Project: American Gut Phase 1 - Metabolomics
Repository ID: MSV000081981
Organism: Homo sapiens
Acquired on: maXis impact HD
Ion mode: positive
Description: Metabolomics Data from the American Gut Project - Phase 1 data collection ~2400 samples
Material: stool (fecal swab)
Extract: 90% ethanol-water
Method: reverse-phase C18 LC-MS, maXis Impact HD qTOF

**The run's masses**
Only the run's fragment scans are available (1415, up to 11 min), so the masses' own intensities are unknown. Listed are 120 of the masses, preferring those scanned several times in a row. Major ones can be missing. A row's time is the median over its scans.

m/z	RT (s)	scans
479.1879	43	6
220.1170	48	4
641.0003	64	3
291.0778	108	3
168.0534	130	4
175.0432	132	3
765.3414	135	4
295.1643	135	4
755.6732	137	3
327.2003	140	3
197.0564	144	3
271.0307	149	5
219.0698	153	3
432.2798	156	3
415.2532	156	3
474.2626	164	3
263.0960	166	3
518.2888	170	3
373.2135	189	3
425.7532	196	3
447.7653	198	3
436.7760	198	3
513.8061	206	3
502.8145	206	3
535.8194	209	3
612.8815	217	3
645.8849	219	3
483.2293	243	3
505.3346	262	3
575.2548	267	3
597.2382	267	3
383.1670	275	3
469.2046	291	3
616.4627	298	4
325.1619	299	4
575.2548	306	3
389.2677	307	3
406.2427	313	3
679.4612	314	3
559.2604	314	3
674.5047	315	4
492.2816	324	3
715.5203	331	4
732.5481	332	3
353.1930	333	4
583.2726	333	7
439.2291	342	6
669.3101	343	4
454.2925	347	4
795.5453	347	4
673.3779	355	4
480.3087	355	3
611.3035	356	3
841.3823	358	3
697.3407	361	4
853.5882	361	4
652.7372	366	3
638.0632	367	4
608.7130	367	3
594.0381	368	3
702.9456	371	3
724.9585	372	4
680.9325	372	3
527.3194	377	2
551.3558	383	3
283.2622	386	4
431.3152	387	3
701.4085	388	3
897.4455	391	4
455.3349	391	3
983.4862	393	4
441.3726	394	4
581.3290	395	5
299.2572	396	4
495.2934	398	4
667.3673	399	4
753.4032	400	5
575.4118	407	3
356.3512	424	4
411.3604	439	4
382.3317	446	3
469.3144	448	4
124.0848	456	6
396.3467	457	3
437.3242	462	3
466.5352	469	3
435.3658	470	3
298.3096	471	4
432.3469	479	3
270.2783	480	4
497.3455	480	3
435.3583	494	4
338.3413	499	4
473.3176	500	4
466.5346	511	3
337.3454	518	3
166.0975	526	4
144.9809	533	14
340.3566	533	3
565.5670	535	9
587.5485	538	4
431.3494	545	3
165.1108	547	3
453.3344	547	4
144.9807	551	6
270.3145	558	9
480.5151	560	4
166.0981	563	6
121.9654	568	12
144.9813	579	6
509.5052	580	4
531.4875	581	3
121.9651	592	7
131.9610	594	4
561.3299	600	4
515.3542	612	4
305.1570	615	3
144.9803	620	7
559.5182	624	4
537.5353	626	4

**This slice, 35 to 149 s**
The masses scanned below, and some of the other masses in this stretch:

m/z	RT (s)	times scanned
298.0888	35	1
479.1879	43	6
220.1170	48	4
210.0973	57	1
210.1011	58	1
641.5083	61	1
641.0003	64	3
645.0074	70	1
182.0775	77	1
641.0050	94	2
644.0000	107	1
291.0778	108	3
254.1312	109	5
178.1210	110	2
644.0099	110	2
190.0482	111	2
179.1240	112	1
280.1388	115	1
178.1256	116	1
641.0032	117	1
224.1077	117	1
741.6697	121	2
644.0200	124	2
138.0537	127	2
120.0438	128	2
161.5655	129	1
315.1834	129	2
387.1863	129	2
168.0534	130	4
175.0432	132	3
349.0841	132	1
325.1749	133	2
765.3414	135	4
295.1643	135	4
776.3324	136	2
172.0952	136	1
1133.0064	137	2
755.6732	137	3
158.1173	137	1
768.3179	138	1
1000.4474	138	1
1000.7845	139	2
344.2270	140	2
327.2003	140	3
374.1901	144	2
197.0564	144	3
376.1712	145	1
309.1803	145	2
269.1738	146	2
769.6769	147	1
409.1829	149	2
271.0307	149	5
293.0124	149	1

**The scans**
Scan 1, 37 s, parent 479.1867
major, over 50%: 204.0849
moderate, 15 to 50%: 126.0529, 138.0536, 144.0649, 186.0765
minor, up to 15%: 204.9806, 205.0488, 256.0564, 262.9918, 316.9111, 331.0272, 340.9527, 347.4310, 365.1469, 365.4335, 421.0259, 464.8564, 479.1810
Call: Composition C19H31N2O12+; not identified further.

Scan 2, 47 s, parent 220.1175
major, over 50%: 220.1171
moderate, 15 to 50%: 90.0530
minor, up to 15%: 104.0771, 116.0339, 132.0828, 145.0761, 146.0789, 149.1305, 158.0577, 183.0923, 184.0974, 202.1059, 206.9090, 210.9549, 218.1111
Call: Composition C9H18NO5+; not identified further.

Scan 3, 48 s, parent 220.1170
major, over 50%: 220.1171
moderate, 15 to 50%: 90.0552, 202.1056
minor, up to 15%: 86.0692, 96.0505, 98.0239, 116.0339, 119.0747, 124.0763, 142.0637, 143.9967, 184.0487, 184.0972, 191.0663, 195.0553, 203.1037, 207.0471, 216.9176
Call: Likely pantothenic acid, CC(C)(CO)C(O)C(=O)NCCC(=O)O (C9H17NO5, [M+H]+). A better scan would help confirm this.
Chance of each structure for C9H17NO5 [M+H]+:
  pantothenic acid, CC(C)(CO)C(O)C(=O)NCCC(=O)O, p=86%
  none of these, p=14%
Peak assignments:
  220.1171 precursor
  184.0972 C9H14NO3+
  124.0763 C7H10NO+
  116.0339 C4H6NO3+
  98.0239 C4H4NO2+
  90.0552 C3H8NO2+

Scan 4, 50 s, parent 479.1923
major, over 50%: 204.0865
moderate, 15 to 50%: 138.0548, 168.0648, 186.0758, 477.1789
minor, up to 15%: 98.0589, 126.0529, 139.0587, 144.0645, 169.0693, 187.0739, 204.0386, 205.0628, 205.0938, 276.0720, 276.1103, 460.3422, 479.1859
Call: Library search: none. Tentative formulas, best first: C25H27N4O6+, score 0.08. Low-mass fragments fit 144.0645 C6H10NO3+.

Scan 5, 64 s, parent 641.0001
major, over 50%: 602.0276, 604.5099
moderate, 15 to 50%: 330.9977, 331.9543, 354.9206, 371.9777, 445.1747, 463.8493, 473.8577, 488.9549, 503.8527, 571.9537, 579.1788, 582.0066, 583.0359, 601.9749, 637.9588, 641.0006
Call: Likely inorganic or metal-containing ion.

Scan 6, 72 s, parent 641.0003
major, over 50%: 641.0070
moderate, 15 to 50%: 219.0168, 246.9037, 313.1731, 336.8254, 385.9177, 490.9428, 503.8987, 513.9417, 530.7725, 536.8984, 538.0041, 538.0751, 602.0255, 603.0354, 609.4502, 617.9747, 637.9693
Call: Likely inorganic or metal-containing ion.

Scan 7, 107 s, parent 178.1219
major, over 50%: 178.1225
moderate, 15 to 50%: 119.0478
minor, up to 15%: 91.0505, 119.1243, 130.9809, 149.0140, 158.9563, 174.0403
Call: Ion formula probably C11H16NO+.

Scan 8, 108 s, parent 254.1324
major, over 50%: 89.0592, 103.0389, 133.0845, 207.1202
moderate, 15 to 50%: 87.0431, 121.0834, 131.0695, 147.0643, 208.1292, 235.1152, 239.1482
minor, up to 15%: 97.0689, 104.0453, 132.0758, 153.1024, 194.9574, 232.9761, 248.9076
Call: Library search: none. No confident formula. Low-mass fragments fit 153.1024 C8H13N2O+, 89.0592 C4H9O2+, 87.0431 C4H7O2+. Often a marker: 89.0592 (polyethylene glycol unit); isomers are possible.

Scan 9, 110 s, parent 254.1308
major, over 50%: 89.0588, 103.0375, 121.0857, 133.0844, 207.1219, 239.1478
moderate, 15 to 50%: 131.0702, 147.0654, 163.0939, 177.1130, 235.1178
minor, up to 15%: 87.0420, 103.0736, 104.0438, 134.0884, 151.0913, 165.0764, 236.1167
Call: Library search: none. No confident formula.

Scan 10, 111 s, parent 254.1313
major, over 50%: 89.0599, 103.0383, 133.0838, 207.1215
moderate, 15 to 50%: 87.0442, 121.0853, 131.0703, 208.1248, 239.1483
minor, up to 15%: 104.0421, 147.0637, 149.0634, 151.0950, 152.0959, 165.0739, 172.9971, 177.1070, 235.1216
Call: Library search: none. No confident formula.

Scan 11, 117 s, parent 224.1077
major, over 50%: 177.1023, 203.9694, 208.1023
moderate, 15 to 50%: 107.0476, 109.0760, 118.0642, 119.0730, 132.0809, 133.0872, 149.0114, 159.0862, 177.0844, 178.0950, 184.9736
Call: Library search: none. No confident formula. Low-mass fragments fit 132.0809 C9H10N+, 118.0642 C8H8N+.

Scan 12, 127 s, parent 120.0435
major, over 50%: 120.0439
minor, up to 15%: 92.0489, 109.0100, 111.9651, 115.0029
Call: Composition C7H6NO+; not identified further. A better scan would help confirm this.

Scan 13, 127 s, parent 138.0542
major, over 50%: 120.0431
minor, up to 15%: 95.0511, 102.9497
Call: Composition C7H8NO2+; not identified further. A better scan would help confirm this.

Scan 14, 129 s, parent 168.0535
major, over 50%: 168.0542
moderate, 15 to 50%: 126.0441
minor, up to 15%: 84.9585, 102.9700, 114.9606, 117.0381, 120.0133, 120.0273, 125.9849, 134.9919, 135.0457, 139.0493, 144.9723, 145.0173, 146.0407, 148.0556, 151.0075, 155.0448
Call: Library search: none. No confident formula. Low-mass fragments fit 155.0448 C6H7N2O3+, 139.0493 C6H7N2O2+.

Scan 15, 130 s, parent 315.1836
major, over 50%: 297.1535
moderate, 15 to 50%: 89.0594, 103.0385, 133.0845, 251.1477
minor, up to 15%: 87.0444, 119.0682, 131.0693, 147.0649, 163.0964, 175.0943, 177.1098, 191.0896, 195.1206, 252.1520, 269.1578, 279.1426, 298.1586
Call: Probably not a sample metabolite as such: magnesium adduct ion, MgC15H31O3S+.

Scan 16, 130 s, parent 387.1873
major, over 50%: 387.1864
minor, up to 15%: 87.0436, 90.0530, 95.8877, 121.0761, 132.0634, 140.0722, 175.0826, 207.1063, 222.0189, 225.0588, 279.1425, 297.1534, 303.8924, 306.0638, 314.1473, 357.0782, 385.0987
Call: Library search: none. No confident formula. Low-mass fragments fit 121.0761 C7H9N2+, 87.0436 C4H7O2+.

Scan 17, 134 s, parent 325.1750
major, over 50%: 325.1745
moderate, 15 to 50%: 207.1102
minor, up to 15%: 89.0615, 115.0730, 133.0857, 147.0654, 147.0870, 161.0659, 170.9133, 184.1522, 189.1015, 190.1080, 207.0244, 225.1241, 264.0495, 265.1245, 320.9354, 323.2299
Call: Likely formula C16H24N2O5 ([M+H]+, ion C16H25N2O5+). A better scan would help confirm this.
Peak assignments:
  325.1745 precursor
  225.1241 C11H17N2O3+
  190.1080 C8H16NO4+
  189.1015 C11H13N2O+
  147.0654 C6H11O4+
  133.0857 C6H13O3+

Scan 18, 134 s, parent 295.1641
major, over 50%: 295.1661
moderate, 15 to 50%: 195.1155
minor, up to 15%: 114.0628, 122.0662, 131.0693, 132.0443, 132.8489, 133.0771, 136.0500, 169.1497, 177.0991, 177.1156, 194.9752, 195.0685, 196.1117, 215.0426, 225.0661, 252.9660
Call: Composition C15H23N2O4+; not identified further. A better scan would help confirm this.

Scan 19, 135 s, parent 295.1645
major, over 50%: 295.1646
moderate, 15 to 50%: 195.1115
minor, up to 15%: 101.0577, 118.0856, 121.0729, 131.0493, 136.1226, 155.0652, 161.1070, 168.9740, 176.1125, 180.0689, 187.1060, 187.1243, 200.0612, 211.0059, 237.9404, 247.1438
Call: Likely formula C15H22N2O4 ([M+H]+, ion C15H23N2O4+). A better scan would help confirm this.
Peak assignments:
  295.1646 precursor
  247.1438 C14H19N2O2+
  195.1115 C10H15N2O2+
  180.0689 C12H8N2+•
  161.1070 C10H13N2+
  131.0493 C9H7O+
  118.0856 C5H12NO2+

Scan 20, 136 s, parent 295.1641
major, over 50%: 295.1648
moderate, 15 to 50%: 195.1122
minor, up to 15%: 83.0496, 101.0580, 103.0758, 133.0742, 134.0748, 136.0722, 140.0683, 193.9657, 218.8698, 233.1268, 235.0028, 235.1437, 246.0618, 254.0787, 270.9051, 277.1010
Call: Likely formula C15H22N2O4 ([M+H]+, ion C15H23N2O4+). A better scan would help confirm this.
Peak assignments:
  295.1648 precursor
  235.1437 C13H19N2O2+
  233.1268 C13H17N2O2+
  195.1122 C10H15N2O2+
  103.0758 C5H11O2+
  83.0496 C5H7O+

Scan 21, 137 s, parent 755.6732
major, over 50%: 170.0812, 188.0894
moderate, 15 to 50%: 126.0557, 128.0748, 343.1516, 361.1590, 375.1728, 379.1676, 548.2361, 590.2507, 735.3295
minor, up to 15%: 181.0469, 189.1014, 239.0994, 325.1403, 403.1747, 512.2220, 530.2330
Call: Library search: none. No confident formula. Low-mass fragments fit 170.0812 C8H12NO3+, 126.0557 C6H8NO2+.

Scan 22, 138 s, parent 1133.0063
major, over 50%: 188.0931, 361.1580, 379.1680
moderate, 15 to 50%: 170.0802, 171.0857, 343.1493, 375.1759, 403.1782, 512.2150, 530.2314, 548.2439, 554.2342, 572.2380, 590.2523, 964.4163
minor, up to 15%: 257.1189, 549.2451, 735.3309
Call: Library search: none. No confident formula.

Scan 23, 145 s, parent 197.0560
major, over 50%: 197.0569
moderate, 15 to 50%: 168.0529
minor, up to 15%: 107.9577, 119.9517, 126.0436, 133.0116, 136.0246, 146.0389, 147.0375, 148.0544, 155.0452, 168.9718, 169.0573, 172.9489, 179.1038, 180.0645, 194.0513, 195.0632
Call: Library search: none. No confident formula. Precursor loses C2H2O to 155.0452.

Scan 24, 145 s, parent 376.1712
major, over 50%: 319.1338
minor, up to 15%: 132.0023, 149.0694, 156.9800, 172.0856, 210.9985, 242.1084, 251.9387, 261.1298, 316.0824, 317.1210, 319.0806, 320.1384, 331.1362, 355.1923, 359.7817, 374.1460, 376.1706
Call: Ion formula probably C15H26N3O8+. A better scan would help confirm this. Much of the strong signal is not assigned to this ion.

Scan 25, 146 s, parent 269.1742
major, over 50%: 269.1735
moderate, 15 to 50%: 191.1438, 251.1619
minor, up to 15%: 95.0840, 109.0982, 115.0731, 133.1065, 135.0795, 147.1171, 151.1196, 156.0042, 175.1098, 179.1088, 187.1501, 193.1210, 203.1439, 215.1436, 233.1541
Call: Composition C15H25O4+; not identified further.

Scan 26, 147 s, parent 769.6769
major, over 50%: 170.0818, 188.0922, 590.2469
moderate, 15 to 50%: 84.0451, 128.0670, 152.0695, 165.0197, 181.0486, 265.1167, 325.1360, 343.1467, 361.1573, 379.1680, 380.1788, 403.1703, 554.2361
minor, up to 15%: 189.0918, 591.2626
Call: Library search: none. No confident formula. Low-mass fragments fit 170.0818 C8H12NO3+, 84.0451 C4H6NO+. Often a marker: 84.0451 (glutamate or glutamine fragment); isomers are possible.

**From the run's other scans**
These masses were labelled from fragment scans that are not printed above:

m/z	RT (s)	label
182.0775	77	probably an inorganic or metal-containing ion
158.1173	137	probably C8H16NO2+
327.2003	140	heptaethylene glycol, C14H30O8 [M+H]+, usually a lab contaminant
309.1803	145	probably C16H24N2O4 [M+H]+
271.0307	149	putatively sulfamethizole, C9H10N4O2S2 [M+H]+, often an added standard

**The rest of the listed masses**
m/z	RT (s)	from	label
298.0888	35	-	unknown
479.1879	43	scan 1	probably C19H31N2O12+
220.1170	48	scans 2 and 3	likely pantothenic acid, C9H17NO5 [M+H]+
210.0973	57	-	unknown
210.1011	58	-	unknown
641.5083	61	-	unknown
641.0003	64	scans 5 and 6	probably an inorganic or metal-containing ion
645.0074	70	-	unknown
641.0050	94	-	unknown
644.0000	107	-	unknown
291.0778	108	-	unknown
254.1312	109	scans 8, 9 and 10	unknown
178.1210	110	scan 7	tentatively C11H16NO+
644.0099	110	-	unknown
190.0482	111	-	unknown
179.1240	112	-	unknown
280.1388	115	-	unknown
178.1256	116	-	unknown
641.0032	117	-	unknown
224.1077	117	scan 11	unknown
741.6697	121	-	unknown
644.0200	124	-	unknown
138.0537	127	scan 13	probably C7H8NO2+
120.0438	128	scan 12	probably C7H6NO+
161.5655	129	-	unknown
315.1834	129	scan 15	probably a magnesium adduct ion
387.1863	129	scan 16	unknown
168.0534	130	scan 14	unknown
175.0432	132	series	probably a PEG-type polymer or detergent, in a series with steps of C2H4O
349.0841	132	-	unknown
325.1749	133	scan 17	probably C16H24N2O5 [M+H]+
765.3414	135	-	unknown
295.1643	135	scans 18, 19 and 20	probably C15H22N2O4 [M+H]+
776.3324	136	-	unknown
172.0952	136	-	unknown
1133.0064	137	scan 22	unknown
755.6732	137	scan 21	unknown
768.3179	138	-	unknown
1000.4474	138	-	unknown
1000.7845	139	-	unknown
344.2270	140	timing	probably [M+NH4]+ of the molecule that gives 327.2003 (heptaethylene glycol), usually a lab contaminant
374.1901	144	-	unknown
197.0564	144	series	probably a PEG-type polymer or detergent, in a series with steps of C2H4O
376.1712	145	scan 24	tentatively C15H26N3O8+ (the spectrum may be mixed)
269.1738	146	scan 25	probably C15H25O4+
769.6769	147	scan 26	unknown
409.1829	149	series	probably a PEG-type polymer or detergent, in a series with steps of C2H4O
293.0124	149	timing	probably [M+Na]+ of the molecule that gives 271.0307 (putatively sulfamethizole), often an added standard

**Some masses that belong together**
- At 140 s, 2 masses probably come from one molecule, heptaethylene glycol (C14H30O8), usually a lab contaminant: 327.2003 [M+H]+ and 344.2270 [M+NH4]+.
- At 149 s, 2 masses probably come from one molecule, putatively sulfamethizole (C9H10N4O2S2), often an added standard: 271.0307 [M+H]+ and 293.0124 [M+Na]+.